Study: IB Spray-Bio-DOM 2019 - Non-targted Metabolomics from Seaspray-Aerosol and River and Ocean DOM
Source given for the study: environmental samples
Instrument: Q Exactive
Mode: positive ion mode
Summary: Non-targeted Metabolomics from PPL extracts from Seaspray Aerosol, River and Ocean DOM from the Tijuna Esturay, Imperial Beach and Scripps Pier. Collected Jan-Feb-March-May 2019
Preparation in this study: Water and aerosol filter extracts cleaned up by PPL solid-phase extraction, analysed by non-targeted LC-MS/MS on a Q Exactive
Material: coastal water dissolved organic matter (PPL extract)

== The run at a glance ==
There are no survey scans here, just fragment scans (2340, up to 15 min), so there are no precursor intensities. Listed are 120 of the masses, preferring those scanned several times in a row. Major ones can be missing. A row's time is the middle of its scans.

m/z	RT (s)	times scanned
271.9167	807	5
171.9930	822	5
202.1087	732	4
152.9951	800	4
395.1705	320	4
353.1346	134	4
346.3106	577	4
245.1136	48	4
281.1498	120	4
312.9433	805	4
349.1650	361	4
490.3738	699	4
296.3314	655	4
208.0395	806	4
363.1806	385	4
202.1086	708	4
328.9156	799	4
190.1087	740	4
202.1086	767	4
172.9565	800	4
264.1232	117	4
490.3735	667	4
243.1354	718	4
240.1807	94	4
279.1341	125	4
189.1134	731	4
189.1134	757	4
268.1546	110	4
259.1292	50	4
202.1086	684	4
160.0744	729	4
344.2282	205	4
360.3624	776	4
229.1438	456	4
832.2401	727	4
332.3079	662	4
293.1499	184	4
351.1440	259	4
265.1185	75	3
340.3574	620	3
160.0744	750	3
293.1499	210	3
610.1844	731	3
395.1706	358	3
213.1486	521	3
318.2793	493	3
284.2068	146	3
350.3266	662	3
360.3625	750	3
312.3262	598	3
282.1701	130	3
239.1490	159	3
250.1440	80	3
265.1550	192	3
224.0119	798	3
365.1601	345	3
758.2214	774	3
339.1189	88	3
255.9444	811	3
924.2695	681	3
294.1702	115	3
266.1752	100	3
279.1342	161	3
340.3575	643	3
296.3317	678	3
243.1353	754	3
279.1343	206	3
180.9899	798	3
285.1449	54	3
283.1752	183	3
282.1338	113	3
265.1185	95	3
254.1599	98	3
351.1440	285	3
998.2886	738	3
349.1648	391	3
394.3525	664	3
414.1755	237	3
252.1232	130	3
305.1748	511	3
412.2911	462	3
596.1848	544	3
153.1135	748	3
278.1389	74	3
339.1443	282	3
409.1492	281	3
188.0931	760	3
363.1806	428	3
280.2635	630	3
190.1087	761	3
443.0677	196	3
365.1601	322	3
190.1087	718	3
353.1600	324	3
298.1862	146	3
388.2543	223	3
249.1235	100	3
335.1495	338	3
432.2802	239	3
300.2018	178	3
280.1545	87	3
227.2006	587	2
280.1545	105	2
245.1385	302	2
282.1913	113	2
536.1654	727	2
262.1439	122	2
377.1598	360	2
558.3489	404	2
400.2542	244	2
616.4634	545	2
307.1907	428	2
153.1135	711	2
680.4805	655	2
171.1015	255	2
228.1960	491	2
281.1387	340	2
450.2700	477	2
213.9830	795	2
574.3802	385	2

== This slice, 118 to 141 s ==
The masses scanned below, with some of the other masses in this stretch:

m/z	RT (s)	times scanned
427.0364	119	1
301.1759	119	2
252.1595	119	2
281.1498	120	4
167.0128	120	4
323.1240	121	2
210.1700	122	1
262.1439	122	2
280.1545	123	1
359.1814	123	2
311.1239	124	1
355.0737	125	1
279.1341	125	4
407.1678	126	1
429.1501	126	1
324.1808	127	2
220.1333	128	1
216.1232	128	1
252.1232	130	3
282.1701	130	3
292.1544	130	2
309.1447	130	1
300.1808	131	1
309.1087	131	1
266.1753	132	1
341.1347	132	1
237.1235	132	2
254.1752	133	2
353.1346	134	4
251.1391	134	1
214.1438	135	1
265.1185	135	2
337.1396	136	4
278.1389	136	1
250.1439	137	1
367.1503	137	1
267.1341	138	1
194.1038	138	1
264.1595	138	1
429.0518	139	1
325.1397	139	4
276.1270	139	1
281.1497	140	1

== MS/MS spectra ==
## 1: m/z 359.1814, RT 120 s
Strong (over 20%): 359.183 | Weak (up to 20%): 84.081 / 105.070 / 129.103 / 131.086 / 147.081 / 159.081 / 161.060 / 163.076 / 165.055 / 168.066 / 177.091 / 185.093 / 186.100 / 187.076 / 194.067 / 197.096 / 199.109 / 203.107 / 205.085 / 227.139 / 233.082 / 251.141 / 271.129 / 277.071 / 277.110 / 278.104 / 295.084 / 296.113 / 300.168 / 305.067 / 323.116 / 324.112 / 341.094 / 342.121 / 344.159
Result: Tentative composition C16H27N2O7+. A better scan would help confirm this.
Peaks: 359.183 C16H27N2O7+ (precursor) | 344.159 C15H24N2O7+• | 300.168 C14H24N2O5+• | 296.113 C14H18NO6+ | 271.129 C12H19N2O5+ | 227.139 C11H19N2O3+ | 203.107 C13H15O2+ | 197.096 C14H13O+ | 187.076 C12H11O2+ | 177.091 C11H13O2+ | 168.066 C8H10NO3+ | 165.055 C9H9O3+ | 163.076 C10H11O2+ | 161.060 C10H9O2+ | 159.081 C11H11O+ | 147.081 C10H11O+ | 131.086 C10H11+ | 129.103 C6H13N2O+ | 105.070 C8H9+ | 84.081 C5H10N+

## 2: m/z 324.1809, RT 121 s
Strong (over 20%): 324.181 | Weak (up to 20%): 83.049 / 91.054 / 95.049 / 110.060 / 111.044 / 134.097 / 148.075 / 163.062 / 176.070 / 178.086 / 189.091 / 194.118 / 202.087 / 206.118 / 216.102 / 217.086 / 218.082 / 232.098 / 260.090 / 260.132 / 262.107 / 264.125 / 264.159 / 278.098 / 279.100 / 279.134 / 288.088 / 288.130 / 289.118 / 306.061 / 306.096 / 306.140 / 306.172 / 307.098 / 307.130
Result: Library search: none. No confident formula. Precursor loses C2H4O2 to 264.159. Small ions: 134.097 C9H12N+, 111.044 C6H7O2+, 110.060 C6H8NO+, 95.049 C6H7O+, 91.054 C7H7+, 83.049 C5H7O+.

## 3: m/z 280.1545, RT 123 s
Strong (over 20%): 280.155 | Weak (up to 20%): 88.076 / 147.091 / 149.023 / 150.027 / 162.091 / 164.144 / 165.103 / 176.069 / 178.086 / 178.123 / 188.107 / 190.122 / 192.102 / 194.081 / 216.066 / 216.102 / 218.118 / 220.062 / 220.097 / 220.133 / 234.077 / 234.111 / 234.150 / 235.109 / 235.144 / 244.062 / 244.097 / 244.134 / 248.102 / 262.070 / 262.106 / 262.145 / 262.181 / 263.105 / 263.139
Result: Tentative composition C15H22NO4+.

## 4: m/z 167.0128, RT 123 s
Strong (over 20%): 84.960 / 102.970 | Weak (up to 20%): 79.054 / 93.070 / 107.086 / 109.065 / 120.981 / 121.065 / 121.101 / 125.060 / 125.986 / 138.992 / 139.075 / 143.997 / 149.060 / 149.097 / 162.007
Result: Reads as inorganic or metal-containing ion.

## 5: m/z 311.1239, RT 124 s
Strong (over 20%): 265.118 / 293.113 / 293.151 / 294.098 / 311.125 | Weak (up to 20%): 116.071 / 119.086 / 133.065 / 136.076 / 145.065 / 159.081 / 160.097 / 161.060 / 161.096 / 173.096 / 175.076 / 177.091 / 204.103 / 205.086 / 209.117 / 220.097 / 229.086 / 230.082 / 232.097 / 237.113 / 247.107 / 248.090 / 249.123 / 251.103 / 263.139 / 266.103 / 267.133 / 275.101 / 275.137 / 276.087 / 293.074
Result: Likely formula C14H18N2O6 ([M+H]+, ion C14H19N2O6+).
Possible structures for C14H18N2O6 [M+H]+ (probability): NC(=O)CCC(NC(Cc1ccc(O)cc1)C(=O)O)C(=O)O, p=0.20 | O=C(O)CCCCN=CC=C1C=C(C(=O)O)NC(C(=O)O)C1, p=0.11 | Glutamyltyrosine, NC(CCC(=O)NC(Cc1ccc(O)cc1)C(=O)O)C(=O)O, p=0.03 | something else, p=0.66
Peaks: 311.125 C14H19N2O6+ (precursor) | 294.098 C14H16NO6+ | 293.113 C14H17N2O5+ | 276.087 C14H14NO5+ | 266.103 C13H16NO5+ | 265.118 C13H17N2O4+ | 251.103 C12H15N2O4+ | 249.123 C13H17N2O3+ | 247.107 C13H15N2O3+ | 237.113 C13H17O4+ | 232.097 C13H14NO3+ | 230.082 C13H12NO3+ | 220.097 C12H14NO3+ | 209.117 C12H17O3+ | 205.086 C12H13O3+ | 204.103 C12H14NO2+ | 177.091 C11H13O2+ | 175.076 C11H11O2+ | 173.096 C12H13O+ | 161.096 C11H13O+ | 161.060 C10H9O2+ | 160.097 C7H14NO3+ | 159.081 C11H11O+ | 145.065 C10H9O+ | 136.076 C8H10NO+ | 133.065 C9H9O+ | 119.086 C9H11+ | 116.071 C5H10NO2+

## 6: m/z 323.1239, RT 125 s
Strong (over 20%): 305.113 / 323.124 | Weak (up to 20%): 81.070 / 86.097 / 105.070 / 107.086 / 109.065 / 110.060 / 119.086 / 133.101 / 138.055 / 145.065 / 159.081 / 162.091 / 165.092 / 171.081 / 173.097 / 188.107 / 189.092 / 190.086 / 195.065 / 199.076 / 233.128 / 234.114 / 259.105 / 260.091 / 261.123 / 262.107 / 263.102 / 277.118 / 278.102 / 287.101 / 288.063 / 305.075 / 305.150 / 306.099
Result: Tentative composition C15H19N2O6+.
Peaks: 323.124 C15H19N2O6+ (precursor) | 305.113 C15H17N2O5+ | 278.102 C14H16NO5+ | 277.118 C14H17N2O4+ | 263.102 C13H15N2O4+ | 262.107 C14H16NO4+ | 261.123 C14H17N2O3+ | 260.091 C14H14NO4+ | 259.105 C11H17NO6+• | 233.128 C13H17N2O2+ | 199.076 C13H11O2+ | 195.065 C10H11O4+ | 190.086 C11H12NO2+ | 189.092 C12H13O2+ | 188.107 C12H14NO+ | 173.097 C12H13O+ | 171.081 C12H11O+ | 165.092 C10H13O2+ | 162.091 C10H12NO+ | 159.081 C11H11O+ | 145.065 C10H9O+ | 138.055 C7H8NO2+ | 133.101 C10H13+ | 119.086 C9H11+ | 110.060 C6H8NO+ | 109.065 C7H9O+ | 107.086 C8H11+ | 105.070 C8H9+ | 86.097 C5H12N+ | 81.070 C6H9+

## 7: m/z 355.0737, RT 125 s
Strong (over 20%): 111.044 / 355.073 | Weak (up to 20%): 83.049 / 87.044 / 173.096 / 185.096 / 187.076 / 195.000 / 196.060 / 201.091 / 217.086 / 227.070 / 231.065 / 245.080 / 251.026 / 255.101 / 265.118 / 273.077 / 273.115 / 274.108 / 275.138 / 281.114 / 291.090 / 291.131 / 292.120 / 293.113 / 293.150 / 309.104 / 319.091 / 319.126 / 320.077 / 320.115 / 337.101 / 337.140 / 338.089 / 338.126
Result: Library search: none. Ranked ion formulas (unconfirmed): C19H16O5P+, score 0.12. Small ions: 111.044 C6H7O2+, 83.049 C5H7O+.

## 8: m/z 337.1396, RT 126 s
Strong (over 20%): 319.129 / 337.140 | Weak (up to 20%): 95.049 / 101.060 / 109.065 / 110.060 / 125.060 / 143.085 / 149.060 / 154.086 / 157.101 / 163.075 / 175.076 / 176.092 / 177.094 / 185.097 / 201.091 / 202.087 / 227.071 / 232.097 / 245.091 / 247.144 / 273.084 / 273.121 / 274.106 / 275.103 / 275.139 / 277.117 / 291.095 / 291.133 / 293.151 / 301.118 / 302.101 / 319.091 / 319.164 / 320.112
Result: Tentative composition C16H21N2O6+.
Peaks: 337.140 C16H21N2O6+ (precursor) | 319.129 C16H19N2O5+ | 301.118 C16H17N2O4+ | 275.139 C15H19N2O3+ | 275.103 C14H15N2O4+ | 273.121 C12H19NO6+• | 247.144 C14H19N2O2+ | 232.097 C13H14NO3+ | 227.071 C14H11O3+ | 202.087 C12H12NO2+ | 201.091 C13H13O2+ | 185.097 C13H13O+ | 176.092 C7H14NO4+ | 175.076 C11H11O2+ | 163.075 C10H11O2+ | 157.101 C12H13+ | 154.086 C8H12NO2+ | 149.060 C9H9O2+ | 143.085 C11H11+ | 125.060 C7H9O2+ | 110.060 C6H8NO+ | 109.065 C7H9O+ | 101.060 C5H9O2+ | 95.049 C6H7O+

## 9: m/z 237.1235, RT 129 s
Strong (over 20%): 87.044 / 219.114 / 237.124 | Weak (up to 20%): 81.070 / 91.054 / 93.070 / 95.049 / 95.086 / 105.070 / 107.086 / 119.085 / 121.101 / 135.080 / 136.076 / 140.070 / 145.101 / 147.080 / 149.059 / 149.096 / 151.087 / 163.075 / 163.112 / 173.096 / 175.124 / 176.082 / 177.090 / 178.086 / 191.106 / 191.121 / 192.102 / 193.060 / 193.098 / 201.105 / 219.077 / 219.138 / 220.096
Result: The ion is C12H17N2O3+.
Peaks: 237.124 C12H17N2O3+ (precursor) | 193.098 C10H13N2O2+ | 193.060 C9H9N2O3+ | 192.102 C11H14NO2+ | 178.086 C10H12NO2+ | 175.124 C11H15N2+ | 163.112 C11H15O+ | 163.075 C10H11O2+ | 151.087 C8H11N2O+ | 149.096 C10H13O+ | 149.059 C9H9O2+ | 147.080 C10H11O+ | 145.101 C11H13+ | 140.070 C7H10NO2+ | 136.076 C8H10NO+ | 135.080 C9H11O+ | 121.101 C9H13+ | 119.085 C9H11+ | 107.086 C8H11+ | 105.070 C8H9+ | 95.086 C7H11+ | 95.049 C6H7O+ | 93.070 C7H9+ | 91.054 C7H7+ | 87.044 C4H7O2+ | 81.070 C6H9+

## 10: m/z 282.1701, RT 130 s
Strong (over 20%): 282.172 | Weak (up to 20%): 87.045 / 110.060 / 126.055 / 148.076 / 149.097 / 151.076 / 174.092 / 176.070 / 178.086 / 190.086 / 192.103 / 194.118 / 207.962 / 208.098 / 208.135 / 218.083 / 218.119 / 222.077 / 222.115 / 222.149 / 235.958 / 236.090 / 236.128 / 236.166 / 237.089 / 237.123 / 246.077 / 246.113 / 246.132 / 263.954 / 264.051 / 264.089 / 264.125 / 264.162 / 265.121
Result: Tentative composition C15H24NO4+.

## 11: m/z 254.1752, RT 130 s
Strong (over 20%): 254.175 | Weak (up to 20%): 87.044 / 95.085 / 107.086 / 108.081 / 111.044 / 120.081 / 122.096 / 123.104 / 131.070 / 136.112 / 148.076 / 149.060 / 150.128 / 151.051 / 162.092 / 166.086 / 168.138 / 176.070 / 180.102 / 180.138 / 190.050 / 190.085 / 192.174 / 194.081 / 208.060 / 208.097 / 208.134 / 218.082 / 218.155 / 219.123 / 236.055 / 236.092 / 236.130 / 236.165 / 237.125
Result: Tentative composition C14H24NO3+.
Peaks: 254.175 C14H24NO3+ (precursor) | 236.165 C14H22NO2+ | 218.155 C14H20NO+ | 208.134 C12H18NO2+ | 192.174 C13H22N+ | 180.138 C11H18NO+ | 180.102 C10H14NO2+ | 168.138 C10H18NO+ | 166.086 C9H12NO2+ | 150.128 C10H16N+ | 136.112 C9H14N+ | 131.070 C6H11O3+ | 122.096 C8H12N+ | 120.081 C8H10N+ | 111.044 C6H7O2+ | 108.081 C7H10N+ | 107.086 C8H11+ | 95.085 C7H11+ | 87.044 C4H7O2+

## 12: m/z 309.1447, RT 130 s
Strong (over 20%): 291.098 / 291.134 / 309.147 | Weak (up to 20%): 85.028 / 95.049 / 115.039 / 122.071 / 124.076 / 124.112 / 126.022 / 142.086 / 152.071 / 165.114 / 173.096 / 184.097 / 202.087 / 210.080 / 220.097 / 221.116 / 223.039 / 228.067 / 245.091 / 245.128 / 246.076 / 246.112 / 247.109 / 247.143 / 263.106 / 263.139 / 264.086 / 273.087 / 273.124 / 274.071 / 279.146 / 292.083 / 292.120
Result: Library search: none. No confident formula. Precursor loses H2O to 291.134, 2 H2O to 273.124, C2H7N to 264.086, CH2O2 to 263.139. Small ions: 165.114 C8H13N4+, 152.071 C8H10NO2+, 142.086 C7H12NO2+, 124.112 C8H14N+, 124.076 C7H10NO+, 122.071 C6H8N3+, 115.039 C5H7O3+, 95.049 C6H7O+, 85.028 C4H5O2+.

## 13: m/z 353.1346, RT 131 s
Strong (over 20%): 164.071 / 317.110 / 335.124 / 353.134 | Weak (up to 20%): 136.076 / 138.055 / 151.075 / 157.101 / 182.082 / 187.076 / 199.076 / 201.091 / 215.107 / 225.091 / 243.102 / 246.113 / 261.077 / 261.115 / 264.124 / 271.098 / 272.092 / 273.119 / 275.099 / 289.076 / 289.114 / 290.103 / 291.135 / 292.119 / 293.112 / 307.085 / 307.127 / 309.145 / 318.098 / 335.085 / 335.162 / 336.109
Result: Tentative composition C16H21N2O7+.
Peaks: 353.134 C16H21N2O7+ (precursor) | 335.124 C16H19N2O6+ | 318.098 C16H16NO6+ | 309.145 C15H21N2O5+ | 290.103 C15H16NO5+ | 275.099 C11H17NO7+• | 272.092 C15H14NO4+ | 261.077 C14H13O5+ | 246.113 C14H16NO3+ | 243.102 C15H15O3+ | 225.091 C15H13O2+ | 215.107 C14H15O2+ | 201.091 C13H13O2+ | 199.076 C13H11O2+ | 187.076 C12H11O2+ | 182.082 C9H12NO3+ | 164.071 C9H10NO2+ | 157.101 C12H13+ | 151.075 C9H11O2+ | 138.055 C7H8NO2+ | 136.076 C8H10NO+

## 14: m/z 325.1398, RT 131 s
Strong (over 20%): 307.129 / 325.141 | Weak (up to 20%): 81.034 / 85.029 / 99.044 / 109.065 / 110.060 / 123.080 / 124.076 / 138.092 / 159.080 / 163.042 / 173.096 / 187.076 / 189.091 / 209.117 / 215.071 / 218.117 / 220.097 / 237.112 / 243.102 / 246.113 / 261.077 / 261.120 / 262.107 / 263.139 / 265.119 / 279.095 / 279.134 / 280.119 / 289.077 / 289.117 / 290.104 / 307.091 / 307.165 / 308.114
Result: Likely formula C15H20N2O6 ([M+H]+, ion C15H21N2O6+).
Peaks: 325.141 C15H21N2O6+ (precursor) | 307.129 C15H19N2O5+ | 280.119 C14H18NO5+ | 279.134 C14H19N2O4+ | 265.119 C13H17N2O4+ | 263.139 C14H19N2O3+ | 262.107 C14H16NO4+ | 261.077 C14H13O5+ | 246.113 C14H16NO3+ | 237.112 C13H17O4+ | 220.097 C12H14NO3+ | 215.071 C13H11O3+ | 209.117 C12H17O3+ | 189.091 C12H13O2+ | 187.076 C12H11O2+ | 173.096 C12H13O+ | 159.080 C11H11O+ | 138.092 C8H12NO+ | 124.076 C7H10NO+ | 123.080 C8H11O+ | 110.060 C6H8NO+ | 109.065 C7H9O+ | 99.044 C5H7O2+ | 85.029 C4H5O2+ | 81.034 C5H5O+

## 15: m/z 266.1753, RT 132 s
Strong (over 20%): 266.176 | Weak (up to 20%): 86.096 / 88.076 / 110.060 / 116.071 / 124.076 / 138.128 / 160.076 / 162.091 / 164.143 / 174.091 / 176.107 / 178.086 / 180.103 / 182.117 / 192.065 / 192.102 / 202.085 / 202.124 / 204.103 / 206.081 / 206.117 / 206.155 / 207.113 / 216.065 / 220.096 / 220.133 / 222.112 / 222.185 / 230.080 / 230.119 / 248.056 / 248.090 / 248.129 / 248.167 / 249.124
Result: Tentative composition C15H24NO3+.
Peaks: 266.176 C15H24NO3+ (precursor) | 222.185 C14H24NO+ | 222.112 C12H16NO3+ | 220.133 C13H18NO2+ | 206.155 C13H20NO+ | 206.117 C12H16NO2+ | 204.103 C12H14NO2+ | 202.124 C13H16NO+ | 192.102 C11H14NO2+ | 182.117 C10H16NO2+ | 180.103 C10H14NO2+ | 178.086 C10H12NO2+ | 176.107 C11H14NO+ | 164.143 C11H18N+ | 162.091 C10H12NO+ | 138.128 C9H16N+ | 124.076 C7H10NO+ | 116.071 C5H10NO2+ | 110.060 C6H8NO+ | 88.076 C4H10NO+ | 86.096 C5H12N+

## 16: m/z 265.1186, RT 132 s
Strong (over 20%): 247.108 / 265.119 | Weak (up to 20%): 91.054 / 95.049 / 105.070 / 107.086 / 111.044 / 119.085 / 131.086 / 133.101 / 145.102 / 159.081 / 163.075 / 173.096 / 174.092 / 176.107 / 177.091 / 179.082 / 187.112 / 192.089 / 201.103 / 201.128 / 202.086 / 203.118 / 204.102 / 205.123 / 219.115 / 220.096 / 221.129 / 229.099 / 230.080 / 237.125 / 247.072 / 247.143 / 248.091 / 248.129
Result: Tentative composition C13H17N2O4+.
Peaks: 265.119 C13H17N2O4+ (precursor) | 247.108 C13H15N2O3+ | 221.129 C12H17N2O2+ | 220.096 C12H14NO3+ | 204.102 C12H14NO2+ | 203.118 C12H15N2O+ | 202.086 C12H12NO2+ | 201.103 C12H13N2O+ | 179.082 C9H11N2O2+ | 177.091 C11H13O2+ | 176.107 C11H14NO+ | 174.092 C11H12NO+ | 173.096 C12H13O+ | 163.075 C10H11O2+ | 159.081 C11H11O+ | 145.102 C11H13+ | 133.101 C10H13+ | 131.086 C10H11+ | 119.085 C9H11+ | 111.044 C6H7O2+ | 107.086 C8H11+ | 105.070 C8H9+ | 95.049 C6H7O+ | 91.054 C7H7+

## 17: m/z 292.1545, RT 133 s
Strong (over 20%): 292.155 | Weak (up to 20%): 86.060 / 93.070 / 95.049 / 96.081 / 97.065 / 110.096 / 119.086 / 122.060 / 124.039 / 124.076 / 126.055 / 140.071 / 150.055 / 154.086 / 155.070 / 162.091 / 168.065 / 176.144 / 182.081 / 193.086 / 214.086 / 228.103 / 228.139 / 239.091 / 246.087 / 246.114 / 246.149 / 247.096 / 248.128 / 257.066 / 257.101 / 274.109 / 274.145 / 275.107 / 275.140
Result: The ion is C16H22NO4+.
Peaks: 292.155 C16H22NO4+ (precursor) | 248.128 C14H18NO3+ | 246.149 C15H20NO2+ | 246.114 C14H16NO3+ | 228.139 C15H18NO+ | 228.103 C14H14NO2+ | 214.086 C13H12NO2+ | 193.086 C11H13O3+ | 182.081 C9H12NO3+ | 176.144 C12H18N+ | 168.065 C8H10NO3+ | 162.091 C10H12NO+ | 155.070 C8H11O3+ | 154.086 C8H12NO2+ | 150.055 C8H8NO2+ | 140.071 C7H10NO2+ | 126.055 C6H8NO2+ | 124.076 C7H10NO+ | 124.039 C6H6NO2+ | 122.060 C7H8NO+ | 119.086 C9H11+ | 110.096 C7H12N+ | 97.065 C6H9O+ | 96.081 C6H10N+ | 95.049 C6H7O+ | 93.070 C7H9+ | 86.060 C4H8NO+

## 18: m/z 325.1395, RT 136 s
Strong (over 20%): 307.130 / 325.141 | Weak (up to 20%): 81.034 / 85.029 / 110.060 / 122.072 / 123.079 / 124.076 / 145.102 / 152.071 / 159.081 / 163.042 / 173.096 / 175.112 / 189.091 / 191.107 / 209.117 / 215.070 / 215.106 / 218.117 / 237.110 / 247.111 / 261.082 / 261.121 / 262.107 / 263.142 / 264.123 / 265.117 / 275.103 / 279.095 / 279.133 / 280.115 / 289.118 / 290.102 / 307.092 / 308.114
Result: Likely formula C15H20N2O6 ([M+H]+, ion C15H21N2O6+).
Peaks: 325.141 C15H21N2O6+ (precursor) | 308.114 C15H18NO6+ | 307.130 C15H19N2O5+ | 290.102 C15H16NO5+ | 289.118 C15H17N2O4+ | 275.103 C14H15N2O4+ | 264.123 C14H18NO4+ | 262.107 C14H16NO4+ | 218.117 C13H16NO2+ | 215.106 C14H15O2+ | 215.070 C13H11O3+ | 209.117 C12H17O3+ | 191.107 C12H15O2+ | 189.091 C12H13O2+ | 175.112 C12H15O+ | 173.096 C12H13O+ | 159.081 C11H11O+ | 152.071 C8H10NO2+ | 145.102 C11H13+ | 124.076 C7H10NO+ | 110.060 C6H8NO+ | 85.029 C4H5O2+ | 81.034 C5H5O+

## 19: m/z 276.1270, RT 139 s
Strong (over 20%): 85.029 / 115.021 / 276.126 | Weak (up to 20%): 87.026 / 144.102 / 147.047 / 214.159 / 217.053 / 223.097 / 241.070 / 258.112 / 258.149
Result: Tentative composition C12H22NO4S+.
Peaks: 276.126 C12H22NO4S+ (precursor) | 217.053 C9H13O4S+ | 115.021 C5H7OS+ | 85.029 C4H5O2+

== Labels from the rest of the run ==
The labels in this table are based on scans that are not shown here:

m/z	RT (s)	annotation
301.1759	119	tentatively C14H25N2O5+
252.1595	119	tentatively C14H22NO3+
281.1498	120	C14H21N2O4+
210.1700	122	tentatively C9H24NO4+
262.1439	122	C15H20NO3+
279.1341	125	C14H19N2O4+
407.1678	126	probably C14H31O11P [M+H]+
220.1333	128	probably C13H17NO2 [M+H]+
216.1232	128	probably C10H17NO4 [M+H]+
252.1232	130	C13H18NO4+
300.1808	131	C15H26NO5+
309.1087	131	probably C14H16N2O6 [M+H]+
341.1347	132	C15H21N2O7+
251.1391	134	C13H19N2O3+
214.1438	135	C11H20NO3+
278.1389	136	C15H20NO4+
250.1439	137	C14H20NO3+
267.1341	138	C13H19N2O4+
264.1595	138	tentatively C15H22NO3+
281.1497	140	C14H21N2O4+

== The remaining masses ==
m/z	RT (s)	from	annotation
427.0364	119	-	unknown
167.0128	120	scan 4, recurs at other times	probably an inorganic or metal-containing ion (perhaps background, or a peak's tail)
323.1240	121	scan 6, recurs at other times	tentatively C15H19N2O6+ (perhaps background, or a peak's tail)
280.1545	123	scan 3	tentatively C15H22NO4+
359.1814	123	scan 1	tentatively C16H27N2O7+
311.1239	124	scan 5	probably C14H18N2O6 [M+H]+
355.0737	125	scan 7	unknown
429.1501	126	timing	probably [M+Na]+ of the molecule that gives 407.1678 (C14H31O11P)
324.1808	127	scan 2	unknown
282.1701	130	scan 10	tentatively C15H24NO4+
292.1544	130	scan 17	C16H22NO4+
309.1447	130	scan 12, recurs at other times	unknown (perhaps background, or a peak's tail)
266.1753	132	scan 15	tentatively C15H24NO3+
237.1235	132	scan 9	C12H17N2O3+
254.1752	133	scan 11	tentatively C14H24NO3+
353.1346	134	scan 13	tentatively C16H21N2O7+
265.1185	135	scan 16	tentatively C13H17N2O4+
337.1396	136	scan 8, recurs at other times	tentatively C16H21N2O6+ (perhaps background, or a peak's tail)
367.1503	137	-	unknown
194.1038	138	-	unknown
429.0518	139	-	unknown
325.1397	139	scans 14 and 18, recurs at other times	probably C15H20N2O6 [M+H]+ (perhaps background, or a peak's tail)
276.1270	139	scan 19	tentatively C12H22NO4S+

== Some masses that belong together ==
- At 126 s, 2 masses probably come from one molecule, C14H31O11P: 407.1678 [M+H]+ and 429.1501 [M+Na]+.